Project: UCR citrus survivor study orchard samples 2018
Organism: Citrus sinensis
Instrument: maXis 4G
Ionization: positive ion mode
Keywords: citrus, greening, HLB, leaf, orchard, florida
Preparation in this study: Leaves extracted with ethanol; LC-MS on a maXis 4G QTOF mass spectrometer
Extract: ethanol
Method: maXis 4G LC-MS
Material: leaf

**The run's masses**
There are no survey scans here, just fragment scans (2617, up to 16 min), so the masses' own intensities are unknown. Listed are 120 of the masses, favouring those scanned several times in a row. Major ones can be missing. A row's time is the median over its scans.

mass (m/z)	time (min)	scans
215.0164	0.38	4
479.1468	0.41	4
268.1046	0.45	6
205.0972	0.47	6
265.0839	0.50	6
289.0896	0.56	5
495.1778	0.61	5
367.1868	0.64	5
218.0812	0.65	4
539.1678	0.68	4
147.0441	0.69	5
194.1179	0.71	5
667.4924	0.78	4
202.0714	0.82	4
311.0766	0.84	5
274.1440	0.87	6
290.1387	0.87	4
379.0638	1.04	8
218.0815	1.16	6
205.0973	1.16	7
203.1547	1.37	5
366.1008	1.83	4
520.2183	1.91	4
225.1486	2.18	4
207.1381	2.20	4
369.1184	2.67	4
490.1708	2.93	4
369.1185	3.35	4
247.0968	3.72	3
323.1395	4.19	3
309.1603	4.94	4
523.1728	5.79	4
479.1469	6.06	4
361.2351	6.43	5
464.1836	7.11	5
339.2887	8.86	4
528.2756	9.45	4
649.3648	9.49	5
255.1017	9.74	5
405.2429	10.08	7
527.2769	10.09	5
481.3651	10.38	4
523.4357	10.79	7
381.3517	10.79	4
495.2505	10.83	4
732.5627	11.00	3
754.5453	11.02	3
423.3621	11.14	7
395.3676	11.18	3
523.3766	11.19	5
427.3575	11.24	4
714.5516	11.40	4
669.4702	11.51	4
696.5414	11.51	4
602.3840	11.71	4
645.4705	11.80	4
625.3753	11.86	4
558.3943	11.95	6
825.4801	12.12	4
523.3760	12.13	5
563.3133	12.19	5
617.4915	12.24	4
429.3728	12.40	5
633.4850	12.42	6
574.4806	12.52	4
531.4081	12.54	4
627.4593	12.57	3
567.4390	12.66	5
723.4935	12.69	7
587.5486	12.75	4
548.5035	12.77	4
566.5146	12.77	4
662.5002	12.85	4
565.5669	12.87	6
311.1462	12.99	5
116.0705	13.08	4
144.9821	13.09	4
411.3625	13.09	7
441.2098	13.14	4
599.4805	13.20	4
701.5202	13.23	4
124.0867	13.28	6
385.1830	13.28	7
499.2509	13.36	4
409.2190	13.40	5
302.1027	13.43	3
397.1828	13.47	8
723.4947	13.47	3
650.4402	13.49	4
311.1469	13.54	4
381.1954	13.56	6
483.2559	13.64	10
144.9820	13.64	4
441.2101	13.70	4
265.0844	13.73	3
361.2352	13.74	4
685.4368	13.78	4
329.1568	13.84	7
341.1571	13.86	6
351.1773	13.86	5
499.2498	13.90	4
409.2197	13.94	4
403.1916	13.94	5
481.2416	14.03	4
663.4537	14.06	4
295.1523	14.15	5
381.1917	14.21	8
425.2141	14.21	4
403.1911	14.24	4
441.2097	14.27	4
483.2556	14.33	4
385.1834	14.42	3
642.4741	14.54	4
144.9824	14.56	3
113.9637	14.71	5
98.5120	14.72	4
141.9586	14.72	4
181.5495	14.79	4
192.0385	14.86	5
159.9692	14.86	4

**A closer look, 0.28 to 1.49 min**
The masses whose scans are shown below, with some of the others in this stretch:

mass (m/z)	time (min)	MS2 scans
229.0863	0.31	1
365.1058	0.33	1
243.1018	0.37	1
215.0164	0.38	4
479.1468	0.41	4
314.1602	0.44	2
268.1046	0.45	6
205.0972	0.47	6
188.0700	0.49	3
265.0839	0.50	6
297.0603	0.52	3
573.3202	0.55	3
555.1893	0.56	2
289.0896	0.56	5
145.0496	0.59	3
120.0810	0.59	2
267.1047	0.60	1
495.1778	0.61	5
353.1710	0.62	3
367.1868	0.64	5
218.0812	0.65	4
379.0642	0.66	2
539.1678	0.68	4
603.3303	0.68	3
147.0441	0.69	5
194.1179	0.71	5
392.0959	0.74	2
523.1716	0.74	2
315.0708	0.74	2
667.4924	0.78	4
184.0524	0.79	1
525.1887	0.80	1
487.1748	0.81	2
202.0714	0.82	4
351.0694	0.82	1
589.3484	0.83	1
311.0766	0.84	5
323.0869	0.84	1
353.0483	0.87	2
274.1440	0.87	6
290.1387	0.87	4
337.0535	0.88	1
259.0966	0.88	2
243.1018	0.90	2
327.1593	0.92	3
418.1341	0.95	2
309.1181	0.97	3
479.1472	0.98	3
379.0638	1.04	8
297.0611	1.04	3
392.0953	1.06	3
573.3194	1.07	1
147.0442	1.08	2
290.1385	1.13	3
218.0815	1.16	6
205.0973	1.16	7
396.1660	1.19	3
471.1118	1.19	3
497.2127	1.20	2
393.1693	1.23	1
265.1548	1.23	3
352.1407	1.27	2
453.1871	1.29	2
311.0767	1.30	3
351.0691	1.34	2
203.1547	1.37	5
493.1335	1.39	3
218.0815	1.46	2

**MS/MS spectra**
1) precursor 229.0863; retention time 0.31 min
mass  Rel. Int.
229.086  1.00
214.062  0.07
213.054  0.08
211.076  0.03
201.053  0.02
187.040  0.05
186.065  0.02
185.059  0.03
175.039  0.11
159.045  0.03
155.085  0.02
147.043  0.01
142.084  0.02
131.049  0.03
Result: Ion formula C14H13O3+; adduct and structure open.
Peaks:
  229.086 = C14H13O3+ (precursor)
  214.062 = C13H10O3+•
  213.054 = C13H9O3+ loss of CH4
  211.076 = C14H11O2+ loss of H2O
  201.053 = C12H9O3+ loss of C2H4
  187.040 = C11H7O3+ loss of C3H6
  185.059 = C12H9O2+ loss of C2H4O
  175.039 = C10H7O3+ loss of C4H6
  155.085 = C12H11+ loss of C2H2O3
  147.043 = C9H7O2+ loss of C5H6O
  131.049 = C9H7O+ loss of C5H6O2

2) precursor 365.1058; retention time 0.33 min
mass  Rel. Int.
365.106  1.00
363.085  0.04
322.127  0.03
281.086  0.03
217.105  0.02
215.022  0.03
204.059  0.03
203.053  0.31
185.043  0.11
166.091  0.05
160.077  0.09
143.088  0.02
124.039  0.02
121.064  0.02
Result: Ion formula C12H22NaO11+; adduct and structure open.
Peaks:
  365.106 = C12H22NaO11+ (precursor)
  281.086 = C10H17O9+ loss of C2H5NaO2
  217.105 = C8H18NaO5+
  203.053 = C6H12NaO6+
  185.043 = C6H10NaO5+
  121.064 = C8H9O+

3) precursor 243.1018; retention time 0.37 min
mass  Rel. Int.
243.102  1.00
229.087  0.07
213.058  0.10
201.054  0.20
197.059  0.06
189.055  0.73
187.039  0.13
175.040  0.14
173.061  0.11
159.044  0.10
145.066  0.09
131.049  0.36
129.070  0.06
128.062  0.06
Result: Ion formula C15H15O3+; adduct and structure open. Likely class: Coumarins and derivatives.
Peaks:
  243.102 = C15H15O3+ (precursor)
  229.087 = C14H13O3+ loss of CH2
  201.054 = C12H9O3+ loss of C3H6
  197.059 = C13H9O2+ loss of C2H6O
  189.055 = C11H9O3+ loss of C4H6
  187.039 = C11H7O3+ loss of C4H8
  175.040 = C10H7O3+ loss of C5H8
  159.044 = C10H7O2+ loss of C5H8O
  131.049 = C9H7O+
  129.070 = C10H9+

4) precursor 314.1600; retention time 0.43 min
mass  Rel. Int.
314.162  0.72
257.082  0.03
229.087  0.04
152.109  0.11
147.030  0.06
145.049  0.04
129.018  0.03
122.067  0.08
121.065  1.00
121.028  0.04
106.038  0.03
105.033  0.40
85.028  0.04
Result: Ion formula C15H24NO6+; adduct and structure open.
Peaks:
  314.162 = C15H24NO6+ (precursor)
  145.049 = C6H9O4+
  121.065 = C8H9O+
  105.033 = C7H5O+

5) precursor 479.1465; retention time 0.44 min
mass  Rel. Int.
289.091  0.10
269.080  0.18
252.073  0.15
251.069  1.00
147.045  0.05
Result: Ion formula C28H24NaO6+; adduct and structure open. Likely class: Coumarins and derivatives.
Peaks:
  147.045 = C9H7O2+

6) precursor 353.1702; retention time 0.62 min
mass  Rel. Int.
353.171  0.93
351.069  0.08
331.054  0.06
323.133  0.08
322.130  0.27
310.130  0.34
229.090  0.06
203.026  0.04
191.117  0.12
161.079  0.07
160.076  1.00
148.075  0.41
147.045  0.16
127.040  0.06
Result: Tentatively CNCCc1c[nH]c2ccc(OC3OC(CO)C(O)C(O)C3O)cc12 or a related isomer (C17H24N2O6, [M+H]+).
Peaks:
  353.171 = C17H25N2O6+ (precursor)
  322.130 = C16H20NO6+ loss of CH5N
  191.117 = C11H15N2O+
  160.076 = C10H10NO+
  148.075 = C9H10NO+
  147.045 = C9H7O2+
  127.040 = C6H7O3+

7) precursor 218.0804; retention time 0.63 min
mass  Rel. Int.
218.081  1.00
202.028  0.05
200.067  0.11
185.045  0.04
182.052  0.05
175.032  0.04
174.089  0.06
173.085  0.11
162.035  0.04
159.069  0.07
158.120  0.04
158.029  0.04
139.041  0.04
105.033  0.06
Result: Ion formula C12H12NO3+; adduct and structure open. A better scan would help confirm this.

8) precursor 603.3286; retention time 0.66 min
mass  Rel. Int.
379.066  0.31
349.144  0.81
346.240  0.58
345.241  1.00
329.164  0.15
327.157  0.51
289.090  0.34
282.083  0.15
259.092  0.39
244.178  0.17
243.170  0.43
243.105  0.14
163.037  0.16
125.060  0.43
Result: Small ions: 125.060 C7H9O2+.

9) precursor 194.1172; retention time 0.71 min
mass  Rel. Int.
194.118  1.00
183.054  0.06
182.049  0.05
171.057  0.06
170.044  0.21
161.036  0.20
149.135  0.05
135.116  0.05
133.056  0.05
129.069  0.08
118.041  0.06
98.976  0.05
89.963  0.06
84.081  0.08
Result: Ion formula probably C11H16NO2+.

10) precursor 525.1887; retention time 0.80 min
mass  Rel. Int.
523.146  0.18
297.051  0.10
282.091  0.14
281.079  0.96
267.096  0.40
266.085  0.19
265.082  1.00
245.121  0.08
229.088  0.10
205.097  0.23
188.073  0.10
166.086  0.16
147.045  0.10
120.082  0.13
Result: Small ions: 120.082 C8H10N+.

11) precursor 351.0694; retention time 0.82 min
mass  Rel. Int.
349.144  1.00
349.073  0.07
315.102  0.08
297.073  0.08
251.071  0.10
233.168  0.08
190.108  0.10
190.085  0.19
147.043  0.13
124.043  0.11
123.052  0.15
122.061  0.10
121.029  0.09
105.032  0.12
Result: Small ions: 122.061 C7H8NO+.

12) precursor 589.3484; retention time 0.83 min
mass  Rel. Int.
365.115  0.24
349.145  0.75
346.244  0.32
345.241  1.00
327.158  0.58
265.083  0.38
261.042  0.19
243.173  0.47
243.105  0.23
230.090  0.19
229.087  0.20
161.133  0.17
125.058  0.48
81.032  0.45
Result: Small ions: 161.133 C12H17+.

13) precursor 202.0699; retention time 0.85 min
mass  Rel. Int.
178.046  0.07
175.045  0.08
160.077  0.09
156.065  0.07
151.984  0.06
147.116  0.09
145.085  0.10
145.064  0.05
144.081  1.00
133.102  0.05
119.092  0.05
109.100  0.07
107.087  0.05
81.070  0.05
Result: Ion formula probably C8H12NO5+. A better scan would help confirm this. Much of the strong signal is not assigned to this ion.

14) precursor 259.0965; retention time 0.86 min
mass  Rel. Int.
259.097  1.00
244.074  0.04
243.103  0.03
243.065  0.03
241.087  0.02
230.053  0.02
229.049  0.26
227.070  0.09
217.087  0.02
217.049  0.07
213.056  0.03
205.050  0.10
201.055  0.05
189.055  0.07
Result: Ion formula C15H15O4+; adduct and structure open. Likely class: Coumarins and derivatives.
Peaks:
  259.097 = C15H15O4+ (precursor)
  244.074 = C14H12O4+•
  243.065 = C14H11O4+ loss of CH4
  241.087 = C15H13O3+ loss of H2O
  229.049 = C13H9O4+ loss of C2H6
  227.070 = C14H11O3+ loss of CH4O
  217.087 = C13H13O3+ loss of C2H2O
  217.049 = C12H9O4+ loss of C3H6
  213.056 = C13H9O3+ loss of C2H6O
  205.050 = C11H9O4+ loss of C4H6
  201.055 = C12H9O3+ loss of C3H6O
  189.055 = C11H9O3+ loss of C4H6O

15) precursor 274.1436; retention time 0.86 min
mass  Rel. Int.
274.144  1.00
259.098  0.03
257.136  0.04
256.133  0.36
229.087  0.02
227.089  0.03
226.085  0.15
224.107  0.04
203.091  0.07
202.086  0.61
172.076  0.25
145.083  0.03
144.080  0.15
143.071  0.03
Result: Ion C16H20NO3+, likely [M+H]+ of C16H19NO3; structure open. Likely class: Quinolines and derivatives.
Peaks:
  274.144 = C16H20NO3+ (precursor)
  256.133 = C16H18NO2+ loss of H2O
  229.087 = C14H13O3+ loss of C2H7N
  226.085 = C14H12NO2+
  224.107 = C15H14NO+
  202.086 = C12H12NO2+ loss of C4H8O
  172.076 = C11H10NO+
  144.080 = C10H10N+
  143.071 = C7H11O3+
Ranked candidates:
  COc1c(CC2OC2(C)C)c(=O)n(C)c2ccccc12 as [M+H]+: 0.14
  Edulinine, COc1c(CC(O)C(C)(C)O)c(=O)n(C)c2ccccc12 as [M+H-H2O]+: 0.11
  Orijanone, COc1c(CC(=O)C(C)C)c(=O)n(C)c2ccccc12 as [M+H]+: 0.11
  COc1c2c(nc3c(C)cccc13)OC(C(C)(C)O)C2 as [M+H]+ (in silico): 0.06
  other: 0.58

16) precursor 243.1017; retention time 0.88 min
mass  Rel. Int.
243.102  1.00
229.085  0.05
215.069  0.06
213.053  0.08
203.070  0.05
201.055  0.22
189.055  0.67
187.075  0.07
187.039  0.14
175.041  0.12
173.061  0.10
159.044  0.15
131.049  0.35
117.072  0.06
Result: Ion formula C15H15O3+; adduct and structure open. Likely class: Coumarins and derivatives.
Peaks:
  243.102 = C15H15O3+ (precursor)
  229.085 = C14H13O3+ loss of CH2
  215.069 = C13H11O3+ loss of C2H4
  213.053 = C13H9O3+ loss of C2H6
  203.070 = C12H11O3+ loss of C3H4
  201.055 = C12H9O3+ loss of C3H6
  189.055 = C11H9O3+ loss of C4H6
  187.075 = C12H11O2+ loss of C3H4O
  187.039 = C11H7O3+ loss of C4H8
  159.044 = C10H7O2+ loss of C5H8O
  131.049 = C9H7O+

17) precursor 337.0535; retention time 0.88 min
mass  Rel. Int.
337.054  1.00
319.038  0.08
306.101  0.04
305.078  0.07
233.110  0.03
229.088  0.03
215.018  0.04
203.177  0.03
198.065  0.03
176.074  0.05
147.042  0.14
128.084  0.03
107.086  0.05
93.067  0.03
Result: Ion formula probably C13H14NaO9+.

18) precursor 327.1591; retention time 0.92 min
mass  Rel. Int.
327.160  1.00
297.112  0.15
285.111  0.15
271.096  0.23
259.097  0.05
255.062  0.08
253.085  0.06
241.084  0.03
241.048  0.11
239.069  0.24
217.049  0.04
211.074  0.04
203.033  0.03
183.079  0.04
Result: Ion C20H23O4+, likely [M+H]+ of C20H22O4; structure open.
Peaks:
  327.160 = C20H23O4+ (precursor)
  297.112 = C18H17O4+ loss of C2H6
  285.111 = C17H17O4+ loss of C3H6
  271.096 = C16H15O4+ loss of C4H8
  259.097 = C15H15O4+ loss of C5H8
  253.085 = C16H13O3+ loss of C4H10O
  241.084 = C15H13O3+ loss of C5H10O
  241.048 = C14H9O4+ loss of C6H14
  239.069 = C15H11O3+ loss of C5H12O
  217.049 = C12H9O4+
  211.074 = C14H11O2+
  203.033 = C11H7O4+
  183.079 = C13H11O+
Ranked candidates for C20H22O4 [M+H]+:
  Dentatin, C=CC(C)(C)c1c2c(c(OC)c3ccc(=O)oc13)C=CC(C)(C)O2: 0.29
  C=CC(C)(C)c1c(OC)c2c(c3ccc(=O)oc13)OC(C)(C)C=C2: 0.17
  other: 0.54

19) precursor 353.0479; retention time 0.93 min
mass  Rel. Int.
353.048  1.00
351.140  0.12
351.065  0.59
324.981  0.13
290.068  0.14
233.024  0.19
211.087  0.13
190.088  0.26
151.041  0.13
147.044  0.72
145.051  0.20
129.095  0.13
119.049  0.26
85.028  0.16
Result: Small ions: 85.028 C4H5O2+.

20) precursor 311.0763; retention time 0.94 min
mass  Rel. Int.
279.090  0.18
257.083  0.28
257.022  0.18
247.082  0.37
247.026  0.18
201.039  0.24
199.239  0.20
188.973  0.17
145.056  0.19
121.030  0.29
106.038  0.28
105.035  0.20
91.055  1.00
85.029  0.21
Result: Ion formula probably C14H15O8+. A better scan would help confirm this. Much of the strong signal is not assigned to this ion.

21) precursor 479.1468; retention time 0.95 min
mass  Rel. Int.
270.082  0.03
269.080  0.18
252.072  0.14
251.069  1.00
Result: Ion formula C28H24NaO6+; adduct and structure open. Likely class: Coumarins and derivatives.
Peaks:
  269.080 = C16H13O4+

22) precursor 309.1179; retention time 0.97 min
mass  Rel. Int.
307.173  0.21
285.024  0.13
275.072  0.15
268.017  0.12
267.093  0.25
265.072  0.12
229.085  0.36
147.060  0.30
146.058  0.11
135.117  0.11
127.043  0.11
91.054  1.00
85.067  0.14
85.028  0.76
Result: Ion formula probably C12H21O9+. Much of the strong signal is not assigned to this ion.

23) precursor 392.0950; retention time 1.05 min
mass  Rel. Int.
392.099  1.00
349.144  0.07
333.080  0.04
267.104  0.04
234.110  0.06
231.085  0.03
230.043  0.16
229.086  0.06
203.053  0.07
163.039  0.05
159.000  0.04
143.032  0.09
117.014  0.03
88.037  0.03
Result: Losses from the precursor: C6H10O5 to 230.043.

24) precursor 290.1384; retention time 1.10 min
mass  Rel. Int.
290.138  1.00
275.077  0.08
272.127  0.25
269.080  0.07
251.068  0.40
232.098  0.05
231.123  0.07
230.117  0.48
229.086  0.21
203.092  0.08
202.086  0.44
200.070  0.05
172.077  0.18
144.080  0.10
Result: Ion C16H20NO4+, likely [M+H]+ of C16H19NO4; structure open. Likely class: Quinolines and derivatives.
Peaks:
  290.138 = C16H20NO4+ (precursor)
  272.127 = C16H18NO3+ loss of H2O
  232.098 = C13H14NO3+ loss of C3H6O
  230.117 = C14H16NO2+ loss of C2H4O2
  229.086 = C14H13O3+ loss of C2H7NO
  202.086 = C12H12NO2+ loss of C4H8O2
  200.070 = C12H10NO2+ loss of C4H10O2
  172.077 = C11H10NO+
  144.080 = C10H10N+

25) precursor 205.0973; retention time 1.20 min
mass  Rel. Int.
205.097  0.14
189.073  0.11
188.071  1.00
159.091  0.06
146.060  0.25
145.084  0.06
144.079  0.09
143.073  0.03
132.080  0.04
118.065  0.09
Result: [M+H]+, C11H12N2O2, NC(Cc1c[nH]c2ccccc12)C(=O)O, Tryptophan [level 2] Could also be O=C(O)CNCc1c[nH]c2ccccc12. (Organoheterocyclic compounds / Indoles and derivatives).
Peaks:
  205.097 = C11H13N2O2+ (precursor)
  188.071 = C11H10NO2+ loss of NH3
  159.091 = C10H11N2+ loss of CH2O2
  146.060 = C9H8NO+ loss of C2H5NO
  132.080 = C9H10N+ loss of C2H3NO2
  118.065 = C8H8N+ loss of C3H5NO2

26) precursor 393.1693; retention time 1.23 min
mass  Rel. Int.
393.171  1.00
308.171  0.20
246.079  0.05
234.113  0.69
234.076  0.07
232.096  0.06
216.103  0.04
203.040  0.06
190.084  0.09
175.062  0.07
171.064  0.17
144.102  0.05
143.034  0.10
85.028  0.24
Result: Ranked ion formulas (unconfirmed): C16H29N2O7S+ 0.15. Small ions: 85.028 C4H5O2+.

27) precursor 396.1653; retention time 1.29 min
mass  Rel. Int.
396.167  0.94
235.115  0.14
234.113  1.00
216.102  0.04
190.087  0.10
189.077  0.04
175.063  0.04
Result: Ion C19H26NO8+, likely [M+H]+ of C19H25NO8; structure open.
Peaks:
  396.167 = C19H26NO8+ (precursor)
  234.113 = C13H16NO3+
  190.087 = C11H12NO2+
Ranked candidates for C19H25NO8 [M+H]+:
  CC(O)Cc1cc(=O)c2cc(OC3OC(CO)C(O)C(O)C3O)ccc2n1C (in silico): 0.12
  other: 0.88

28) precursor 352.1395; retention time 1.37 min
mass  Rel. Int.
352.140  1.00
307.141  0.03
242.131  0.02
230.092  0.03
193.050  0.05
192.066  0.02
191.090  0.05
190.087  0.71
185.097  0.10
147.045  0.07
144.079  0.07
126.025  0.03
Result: Ion C17H22NO7+, likely [M+H]+ of C17H21NO7; structure open.
Peaks:
  352.140 = C17H22NO7+ (precursor)
  193.050 = C10H9O4+
  190.087 = C11H12NO2+
Ranked candidates for C17H21NO7 [M+H]+:
  Cn1c(=O)cc(COC2OC(CO)C(O)C(O)C2O)c2ccccc21 (in silico): 0.12
  Cn1c(COC2OC(CO)C(O)C(O)C2O)cc(=O)c2ccccc21 (in silico): 0.09
  other: 0.79

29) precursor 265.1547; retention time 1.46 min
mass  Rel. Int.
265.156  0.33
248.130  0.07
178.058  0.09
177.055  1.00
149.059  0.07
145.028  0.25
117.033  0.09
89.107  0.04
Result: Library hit: Feruloylputrescine; C14H20N2O3; [M+H]+; COc1cc(C=CC(=O)NCCCCN)ccc1O. Class: Phenylpropanoids and polyketides / Cinnamic acids and derivatives.
Peaks:
  265.156 = C14H21N2O3+ (precursor)
  177.055 = C10H9O3+ feruloyl acylium
  149.059 = C9H9O2+ (*C=Cc1ccc(O)c(OC)c1)
  145.028 = C9H5O2+
  117.033 = C8H5O+
  89.107 = C4H13N2+ (*NCCCCN)

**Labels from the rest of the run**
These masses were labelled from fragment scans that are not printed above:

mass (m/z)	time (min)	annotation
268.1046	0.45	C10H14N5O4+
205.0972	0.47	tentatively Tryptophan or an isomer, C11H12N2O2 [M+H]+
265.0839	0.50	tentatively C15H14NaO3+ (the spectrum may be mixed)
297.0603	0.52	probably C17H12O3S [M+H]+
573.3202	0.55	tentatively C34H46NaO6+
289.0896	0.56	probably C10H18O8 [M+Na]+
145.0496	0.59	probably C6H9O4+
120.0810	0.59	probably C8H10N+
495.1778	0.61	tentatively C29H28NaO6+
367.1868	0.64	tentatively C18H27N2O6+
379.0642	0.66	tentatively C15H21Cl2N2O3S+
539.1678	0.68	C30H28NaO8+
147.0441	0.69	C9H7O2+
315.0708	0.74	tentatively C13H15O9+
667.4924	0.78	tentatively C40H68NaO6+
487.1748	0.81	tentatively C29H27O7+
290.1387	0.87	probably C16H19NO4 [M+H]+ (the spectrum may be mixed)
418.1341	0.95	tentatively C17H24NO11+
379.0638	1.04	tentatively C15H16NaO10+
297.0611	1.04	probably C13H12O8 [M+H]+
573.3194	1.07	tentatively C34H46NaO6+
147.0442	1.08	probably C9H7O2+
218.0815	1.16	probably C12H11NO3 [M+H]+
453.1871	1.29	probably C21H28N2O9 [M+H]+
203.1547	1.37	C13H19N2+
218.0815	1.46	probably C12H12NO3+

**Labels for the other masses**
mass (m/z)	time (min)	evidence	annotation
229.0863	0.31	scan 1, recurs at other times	C14H13O3+ (perhaps background, or a peak's tail)
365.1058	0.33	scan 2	C12H22NaO11+
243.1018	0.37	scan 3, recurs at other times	C15H15O3+ (perhaps background, or a peak's tail)
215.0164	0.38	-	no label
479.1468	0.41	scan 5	C28H24NaO6+
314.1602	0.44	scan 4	C15H24NO6+
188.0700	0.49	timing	probably [M+H-NH3]+ of the molecule that gives 205.0972 (tentatively Tryptophan or an isomer)
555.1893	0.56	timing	probably [2M+Na]+ of the molecule that gives 289.0896 (C10H18O8)
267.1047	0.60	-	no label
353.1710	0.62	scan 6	tentatively CNCCc1c[nH]c2ccc(OC3OC(CO)C(O)C(O)C3O)cc12 or an isomer, C17H24N2O6 [M+H]+
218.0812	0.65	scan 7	probably C12H12NO3+
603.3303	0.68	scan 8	no label
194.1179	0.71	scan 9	tentatively C11H16NO2+
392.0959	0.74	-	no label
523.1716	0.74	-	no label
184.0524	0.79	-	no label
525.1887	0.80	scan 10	no label
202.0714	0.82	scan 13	tentatively C8H12NO5+ (the spectrum may be mixed)
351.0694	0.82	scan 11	no label
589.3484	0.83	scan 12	no label
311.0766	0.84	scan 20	tentatively C14H15O8+ (the spectrum may be mixed)
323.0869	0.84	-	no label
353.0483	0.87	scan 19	no label
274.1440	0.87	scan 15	probably C16H19NO3 [M+H]+
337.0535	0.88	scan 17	tentatively C13H14NaO9+
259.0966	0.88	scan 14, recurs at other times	C15H15O4+ (perhaps background, or a peak's tail)
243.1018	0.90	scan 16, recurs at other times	C15H15O3+ (perhaps background, or a peak's tail)
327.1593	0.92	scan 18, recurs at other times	probably C20H22O4 [M+H]+ (perhaps background, or a peak's tail)
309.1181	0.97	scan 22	tentatively C12H21O9+ (the spectrum may be mixed)
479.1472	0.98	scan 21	C28H24NaO6+
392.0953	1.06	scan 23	no label
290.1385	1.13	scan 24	probably C16H19NO4 [M+H]+
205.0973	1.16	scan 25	putatively Tryptophan or an isomer, C11H12N2O2 [M+H]+
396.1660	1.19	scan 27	probably C19H25NO8 [M+H]+
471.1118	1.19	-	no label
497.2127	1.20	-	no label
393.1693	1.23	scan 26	no label
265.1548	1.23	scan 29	putatively Feruloylputrescine, C14H20N2O3 [M+H]+
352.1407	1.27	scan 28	probably C17H21NO7 [M+H]+
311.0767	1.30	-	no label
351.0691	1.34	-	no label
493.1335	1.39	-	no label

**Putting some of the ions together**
- At 0.47 min, 2 masses probably come from one molecule, tentatively Tryptophan or an isomer (C11H12N2O2): 205.0972 [M+H]+ and 188.0700 [M+H-NH3]+.
- At 0.56 min, 2 masses probably come from one molecule, C10H18O8: 289.0896 [M+Na]+ and 555.1893 [2M+Na]+.